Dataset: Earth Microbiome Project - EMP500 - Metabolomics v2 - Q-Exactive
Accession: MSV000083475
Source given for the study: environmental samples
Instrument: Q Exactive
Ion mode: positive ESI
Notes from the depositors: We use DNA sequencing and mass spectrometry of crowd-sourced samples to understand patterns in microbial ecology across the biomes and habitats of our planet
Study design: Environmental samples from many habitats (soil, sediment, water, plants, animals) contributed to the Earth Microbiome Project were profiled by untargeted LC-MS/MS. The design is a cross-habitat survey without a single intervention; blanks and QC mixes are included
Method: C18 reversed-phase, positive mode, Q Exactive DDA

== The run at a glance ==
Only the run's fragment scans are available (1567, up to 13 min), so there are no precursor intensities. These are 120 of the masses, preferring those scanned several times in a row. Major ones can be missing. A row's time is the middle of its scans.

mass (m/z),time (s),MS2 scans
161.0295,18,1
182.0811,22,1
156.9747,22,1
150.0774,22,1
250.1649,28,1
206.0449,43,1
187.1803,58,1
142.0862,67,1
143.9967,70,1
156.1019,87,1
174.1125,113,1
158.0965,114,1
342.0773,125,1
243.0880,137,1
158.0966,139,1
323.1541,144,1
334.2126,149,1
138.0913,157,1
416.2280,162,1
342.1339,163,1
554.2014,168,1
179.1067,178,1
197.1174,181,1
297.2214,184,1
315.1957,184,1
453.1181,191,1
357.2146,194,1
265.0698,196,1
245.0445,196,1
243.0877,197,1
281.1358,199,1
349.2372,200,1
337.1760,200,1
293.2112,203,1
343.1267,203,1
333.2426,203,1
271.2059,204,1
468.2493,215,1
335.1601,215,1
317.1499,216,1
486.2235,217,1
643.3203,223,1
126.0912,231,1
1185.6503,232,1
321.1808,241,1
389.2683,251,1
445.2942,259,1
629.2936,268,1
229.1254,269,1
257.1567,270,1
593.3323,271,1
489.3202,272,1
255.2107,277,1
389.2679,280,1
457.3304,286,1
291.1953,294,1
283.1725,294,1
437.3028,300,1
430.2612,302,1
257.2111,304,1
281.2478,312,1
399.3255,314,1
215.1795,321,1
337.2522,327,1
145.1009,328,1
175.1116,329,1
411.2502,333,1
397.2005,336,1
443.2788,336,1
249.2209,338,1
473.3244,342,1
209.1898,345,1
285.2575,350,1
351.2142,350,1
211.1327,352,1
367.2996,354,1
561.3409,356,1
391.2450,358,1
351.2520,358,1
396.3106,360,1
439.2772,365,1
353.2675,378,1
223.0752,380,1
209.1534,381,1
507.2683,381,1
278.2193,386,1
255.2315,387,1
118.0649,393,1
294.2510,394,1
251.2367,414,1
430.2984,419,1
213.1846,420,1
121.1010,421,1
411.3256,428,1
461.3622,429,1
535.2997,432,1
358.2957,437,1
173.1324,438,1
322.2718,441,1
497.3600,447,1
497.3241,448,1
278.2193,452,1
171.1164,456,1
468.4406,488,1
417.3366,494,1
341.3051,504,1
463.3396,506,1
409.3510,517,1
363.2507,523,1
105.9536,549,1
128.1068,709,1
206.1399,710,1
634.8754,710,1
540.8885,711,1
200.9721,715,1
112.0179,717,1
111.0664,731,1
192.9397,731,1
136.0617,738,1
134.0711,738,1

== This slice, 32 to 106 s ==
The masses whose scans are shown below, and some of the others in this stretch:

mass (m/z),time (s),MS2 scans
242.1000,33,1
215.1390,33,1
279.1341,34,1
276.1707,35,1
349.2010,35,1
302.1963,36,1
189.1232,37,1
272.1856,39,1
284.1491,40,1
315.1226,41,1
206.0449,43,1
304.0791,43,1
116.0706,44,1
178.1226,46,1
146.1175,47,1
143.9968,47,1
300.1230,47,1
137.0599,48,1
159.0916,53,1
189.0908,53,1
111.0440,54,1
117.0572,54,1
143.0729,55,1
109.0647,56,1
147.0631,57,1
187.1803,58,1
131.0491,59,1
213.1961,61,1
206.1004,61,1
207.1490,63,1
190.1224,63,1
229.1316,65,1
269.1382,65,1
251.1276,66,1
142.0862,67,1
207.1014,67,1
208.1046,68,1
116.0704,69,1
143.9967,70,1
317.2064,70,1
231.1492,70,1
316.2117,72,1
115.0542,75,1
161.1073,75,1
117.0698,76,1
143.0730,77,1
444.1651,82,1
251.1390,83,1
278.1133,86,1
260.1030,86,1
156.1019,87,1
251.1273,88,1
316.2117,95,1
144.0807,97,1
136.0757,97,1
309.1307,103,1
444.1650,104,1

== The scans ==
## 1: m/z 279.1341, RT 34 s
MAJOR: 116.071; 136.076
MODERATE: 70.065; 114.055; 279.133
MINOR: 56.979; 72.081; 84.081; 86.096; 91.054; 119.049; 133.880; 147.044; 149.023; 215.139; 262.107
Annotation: C14H18N2O4, seen as [M+H]+. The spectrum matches tyrosyl-proline, NC(Cc1ccc(O)cc1)C(=O)N1CCCC1C(=O)O (MSI level 2).

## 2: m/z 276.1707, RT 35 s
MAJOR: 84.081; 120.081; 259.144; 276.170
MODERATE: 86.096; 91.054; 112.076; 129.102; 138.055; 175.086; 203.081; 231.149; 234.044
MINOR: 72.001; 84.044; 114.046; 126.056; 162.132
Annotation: Ion formula C15H22N3O2+; adduct and structure open.
Structure candidates for C15H21N3O2 [M+H]+, most likely first: 3-(4-aminobutyl)-6-benzylpiperazine-2,5-dione, NCCCCC1NC(=O)C(Cc2ccccc2)NC1=O (0.41); not listed (0.59)

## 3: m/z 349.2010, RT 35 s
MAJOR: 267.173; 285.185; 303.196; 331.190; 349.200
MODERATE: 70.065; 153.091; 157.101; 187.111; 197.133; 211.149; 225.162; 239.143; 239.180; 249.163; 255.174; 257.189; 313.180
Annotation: Ion formula C20H29O5+; adduct and structure open.

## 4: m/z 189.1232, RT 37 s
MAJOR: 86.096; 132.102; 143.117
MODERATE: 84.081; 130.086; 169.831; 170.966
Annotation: C8H17N2O3+; most likely C8H16N2O3 as [M+H]+. No structure assigned.
Structure candidates for C8H16N2O3 [M+H]+, most likely first: Gly-Ile, CCC(C)C(NC(=O)CN)C(=O)O (0.15); Gly-Leu, CC(C)CC(NC(=O)CN)C(=O)O (0.12); not listed (0.73)

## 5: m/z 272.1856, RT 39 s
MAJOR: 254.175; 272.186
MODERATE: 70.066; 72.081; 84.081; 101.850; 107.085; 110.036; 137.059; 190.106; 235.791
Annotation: Precursor loses H2O to 254.175. Ion formula probably C14H26NO4+.

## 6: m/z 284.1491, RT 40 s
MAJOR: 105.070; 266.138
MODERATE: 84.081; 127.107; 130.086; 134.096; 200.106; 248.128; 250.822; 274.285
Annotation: C14H22NO5+; most likely C14H21NO5 as [M+H]+. No structure assigned.
Structure candidates for C14H21NO5 [M+H]+, most likely first: 3,4,5,6-tetrahydroxy-2-(2-phenylethylamino)hexanal, O=CC(NCCc1ccccc1)C(O)C(O)C(O)CO (0.14); OCC1OC(O)(CNCCc2ccccc2)C(O)C1O (in silico) (0.05); OC1COC(O)(CNCCc2ccccc2)C(O)C1O (in silico) (0.05); OCC1(O)OC(CNCCc2ccccc2)C(O)C1O (0.03); not listed (0.73)

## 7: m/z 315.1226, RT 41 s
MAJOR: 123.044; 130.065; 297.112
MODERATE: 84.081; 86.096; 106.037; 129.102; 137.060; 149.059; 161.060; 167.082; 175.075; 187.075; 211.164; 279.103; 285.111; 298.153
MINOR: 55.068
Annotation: Precursor loses H2O to 297.112. C18H19O5+; most likely C18H18O5 as [M+H]+. No structure assigned.

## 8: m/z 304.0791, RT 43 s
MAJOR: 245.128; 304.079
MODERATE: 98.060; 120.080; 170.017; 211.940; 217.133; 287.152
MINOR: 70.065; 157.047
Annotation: Fragments with one fitting formula: 98.060 C5H8NO+, 70.065 C4H8N+.

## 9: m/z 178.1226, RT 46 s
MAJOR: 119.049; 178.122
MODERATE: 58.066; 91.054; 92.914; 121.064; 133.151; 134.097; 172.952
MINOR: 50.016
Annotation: Ion formula C11H16NO+; adduct and structure open.
Structure candidates for C11H16NO [M]+, most likely first: (2-formylphenyl)methyl-trimethylazanium, C[N+](C)(C)Cc1ccccc1C=O (0.25); [(E)-2-(4-hydroxyphenyl)ethenyl]-trimethylazanium, C[N+](C)(C)C=Cc1ccc(O)cc1 (0.06); trimethyl(phenacyl)azanium, C[N+](C)(C)CC(=O)c1ccccc1 (0.05); trimethyl-(4-methylbenzoyl)azanium, Cc1ccc(C(=O)[N+](C)(C)C)cc1 (0.04); not listed (0.60)

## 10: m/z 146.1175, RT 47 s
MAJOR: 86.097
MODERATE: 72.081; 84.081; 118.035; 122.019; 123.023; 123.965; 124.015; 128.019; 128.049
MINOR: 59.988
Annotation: Ion formula C7H16NO2+; adduct and structure open.

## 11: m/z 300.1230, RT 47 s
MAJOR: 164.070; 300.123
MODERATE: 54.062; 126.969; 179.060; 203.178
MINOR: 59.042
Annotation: C17H18NO4+; most likely C17H17NO4 as [M+H]+. No structure assigned.
Structure candidates for C17H17NO4 [M+H]+, most likely first: Oc1cc2c(cc1O)CN1CCc3cc(O)c(O)cc3C1C2 (0.42); not listed (0.58)

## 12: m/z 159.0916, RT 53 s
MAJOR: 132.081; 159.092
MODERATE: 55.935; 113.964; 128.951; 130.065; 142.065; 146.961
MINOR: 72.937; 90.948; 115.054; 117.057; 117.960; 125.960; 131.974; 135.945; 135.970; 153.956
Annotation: Ion formula C10H11N2+; adduct and structure open.

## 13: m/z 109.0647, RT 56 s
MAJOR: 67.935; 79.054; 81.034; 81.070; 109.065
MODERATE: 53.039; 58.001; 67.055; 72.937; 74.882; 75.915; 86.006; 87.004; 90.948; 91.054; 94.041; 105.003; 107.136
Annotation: Ion formula C7H9O+; adduct and structure open.
Structure candidates for C7H8O [M+H]+, most likely first: Benzyl alcohol, OCc1ccccc1 (0.07); 2-propenylfuran, CC=Cc1ccco1 (0.04); not listed (0.89)

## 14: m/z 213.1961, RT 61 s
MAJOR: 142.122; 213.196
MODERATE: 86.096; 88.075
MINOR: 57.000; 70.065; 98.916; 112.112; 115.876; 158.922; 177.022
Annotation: C12H25N2O+; most likely C12H24N2O as [M+H]+. No structure assigned.

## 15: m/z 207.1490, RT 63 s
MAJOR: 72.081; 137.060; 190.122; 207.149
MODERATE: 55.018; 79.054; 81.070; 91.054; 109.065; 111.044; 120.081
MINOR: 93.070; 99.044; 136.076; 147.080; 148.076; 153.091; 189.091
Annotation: C12H19N2O+; most likely C12H18N2O as [M+H]+. No structure assigned. Class: Benzene and substituted derivatives.
Structure candidates for C12H18N2O [M+H]+, most likely first: N-(4-aminobutyl)-2-phenylacetamide, NCCCCNC(=O)Cc1ccccc1 (in silico) (0.20); N-(4-aminobutyl)-4-methylbenzamide, Cc1ccc(C(=O)NCCCCN)cc1 (in silico) (0.03); not listed (0.77)

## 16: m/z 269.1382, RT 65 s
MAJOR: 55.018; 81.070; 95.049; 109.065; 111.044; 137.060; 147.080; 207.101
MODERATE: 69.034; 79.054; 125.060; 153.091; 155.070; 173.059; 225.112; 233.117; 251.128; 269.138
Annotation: Ion formula C14H21O5+; adduct and structure open.

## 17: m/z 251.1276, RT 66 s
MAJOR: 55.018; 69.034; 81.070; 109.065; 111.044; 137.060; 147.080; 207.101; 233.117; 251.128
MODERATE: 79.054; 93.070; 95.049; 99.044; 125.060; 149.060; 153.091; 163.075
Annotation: Ion formula C14H19O4+; adduct and structure open.

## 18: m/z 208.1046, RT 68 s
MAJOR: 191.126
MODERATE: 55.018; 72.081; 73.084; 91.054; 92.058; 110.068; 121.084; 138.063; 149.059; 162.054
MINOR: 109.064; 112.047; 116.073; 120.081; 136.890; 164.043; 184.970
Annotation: Ion formula C12H15O3+; adduct and structure open. The selected precursor is its M+1 isotope peak.

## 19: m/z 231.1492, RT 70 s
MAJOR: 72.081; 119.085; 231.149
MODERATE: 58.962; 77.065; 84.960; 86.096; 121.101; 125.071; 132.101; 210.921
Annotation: Ion formula probably C14H19N2O+. This ion alone may not settle the call.

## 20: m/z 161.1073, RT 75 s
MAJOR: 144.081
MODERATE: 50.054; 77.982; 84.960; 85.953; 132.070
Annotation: C10H13N2+; most likely C10H12N2 as [M+H]+. No structure assigned. Class: Indoles and derivatives.
Structure candidates for C10H12N2 [M+H]+, most likely first: Tryptamine, NCCc1c[nH]c2ccccc12 (0.46); (2-methyl-3H-indol-5-yl)methanamine, CC1=Nc2ccc(CN)cc2C1 (0.05); not listed (0.49)

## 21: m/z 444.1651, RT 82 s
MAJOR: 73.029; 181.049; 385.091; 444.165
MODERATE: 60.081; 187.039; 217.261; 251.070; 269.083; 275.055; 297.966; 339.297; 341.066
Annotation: Ion formula C23H26NO8+; adduct and structure open.

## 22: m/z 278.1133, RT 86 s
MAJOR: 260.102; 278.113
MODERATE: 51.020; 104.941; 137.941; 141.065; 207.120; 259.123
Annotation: Precursor loses H2O to 260.102. Fragments with one fitting formula: 141.065 C6H9N2O2+.

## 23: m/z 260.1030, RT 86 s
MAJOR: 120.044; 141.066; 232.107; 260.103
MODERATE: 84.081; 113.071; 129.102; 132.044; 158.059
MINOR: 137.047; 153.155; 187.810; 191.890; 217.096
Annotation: Ion formula probably C13H14N3O3+.

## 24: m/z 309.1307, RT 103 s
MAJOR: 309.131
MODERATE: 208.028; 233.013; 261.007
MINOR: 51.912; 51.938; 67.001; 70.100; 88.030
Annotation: Ion formula probably C14H22NaO6+. This ion alone may not settle the call.

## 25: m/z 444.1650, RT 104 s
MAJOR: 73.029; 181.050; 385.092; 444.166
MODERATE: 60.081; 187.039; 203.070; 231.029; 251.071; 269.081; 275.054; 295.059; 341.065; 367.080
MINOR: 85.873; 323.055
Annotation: Ion formula C23H26NO8+; adduct and structure open.

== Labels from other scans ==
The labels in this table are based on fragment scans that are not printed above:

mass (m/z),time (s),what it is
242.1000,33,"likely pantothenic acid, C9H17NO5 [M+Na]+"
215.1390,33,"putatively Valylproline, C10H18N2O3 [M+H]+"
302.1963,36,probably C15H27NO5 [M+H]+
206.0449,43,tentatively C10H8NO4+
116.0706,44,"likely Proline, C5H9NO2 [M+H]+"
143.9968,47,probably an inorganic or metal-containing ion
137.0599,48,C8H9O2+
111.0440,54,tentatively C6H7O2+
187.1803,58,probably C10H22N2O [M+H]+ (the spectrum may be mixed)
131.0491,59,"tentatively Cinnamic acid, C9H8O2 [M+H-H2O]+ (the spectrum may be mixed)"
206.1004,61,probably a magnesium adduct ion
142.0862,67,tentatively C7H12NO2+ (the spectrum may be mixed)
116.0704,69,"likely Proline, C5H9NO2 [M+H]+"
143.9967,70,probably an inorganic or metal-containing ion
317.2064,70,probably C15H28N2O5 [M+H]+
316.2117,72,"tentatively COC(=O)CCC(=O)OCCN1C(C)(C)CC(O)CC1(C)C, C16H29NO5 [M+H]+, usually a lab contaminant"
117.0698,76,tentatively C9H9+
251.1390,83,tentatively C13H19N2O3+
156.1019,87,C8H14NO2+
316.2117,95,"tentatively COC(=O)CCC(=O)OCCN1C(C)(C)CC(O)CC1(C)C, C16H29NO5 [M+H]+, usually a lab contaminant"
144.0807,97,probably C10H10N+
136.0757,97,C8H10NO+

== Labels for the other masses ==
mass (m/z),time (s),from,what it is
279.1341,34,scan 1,"putatively tyrosyl-proline, C14H18N2O4 [M+H]+"
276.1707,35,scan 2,C15H22N3O2+
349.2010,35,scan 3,C20H29O5+
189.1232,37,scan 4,probably C8H16N2O3 [M+H]+
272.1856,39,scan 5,tentatively C14H26NO4+
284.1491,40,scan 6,probably C14H21NO5 [M+H]+
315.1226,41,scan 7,probably C18H18O5 [M+H]+
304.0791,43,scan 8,no label
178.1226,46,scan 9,C11H16NO+
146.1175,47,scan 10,C7H16NO2+
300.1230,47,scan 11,probably C17H17NO4 [M+H]+
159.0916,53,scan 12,C10H11N2+
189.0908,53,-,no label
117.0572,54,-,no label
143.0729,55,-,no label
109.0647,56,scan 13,C7H9O+
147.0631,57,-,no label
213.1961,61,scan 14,probably C12H24N2O [M+H]+
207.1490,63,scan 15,probably C12H18N2O [M+H]+
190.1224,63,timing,probably [M+H-NH3]+ of the molecule that gives 207.1490 (C12H18N2O)
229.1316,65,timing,probably [M+Na]+ of the molecule that gives 207.1490 (C12H18N2O)
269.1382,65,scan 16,C14H21O5+
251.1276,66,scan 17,C14H19O4+
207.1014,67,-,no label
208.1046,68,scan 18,perhaps an isotope peak of C12H15O3+
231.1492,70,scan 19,tentatively C14H19N2O+
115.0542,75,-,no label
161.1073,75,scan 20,probably C10H12N2 [M+H]+
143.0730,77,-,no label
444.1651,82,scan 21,C23H26NO8+
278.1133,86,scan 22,no label
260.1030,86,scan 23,tentatively C13H14N3O3+
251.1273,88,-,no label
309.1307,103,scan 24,tentatively C14H22NaO6+
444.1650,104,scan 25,C23H26NO8+

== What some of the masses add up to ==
- At 63 s, 3 masses probably come from one molecule, C12H18N2O: 207.1490 [M+H]+, 229.1316 [M+Na]+ and 190.1224 [M+H-NH3]+.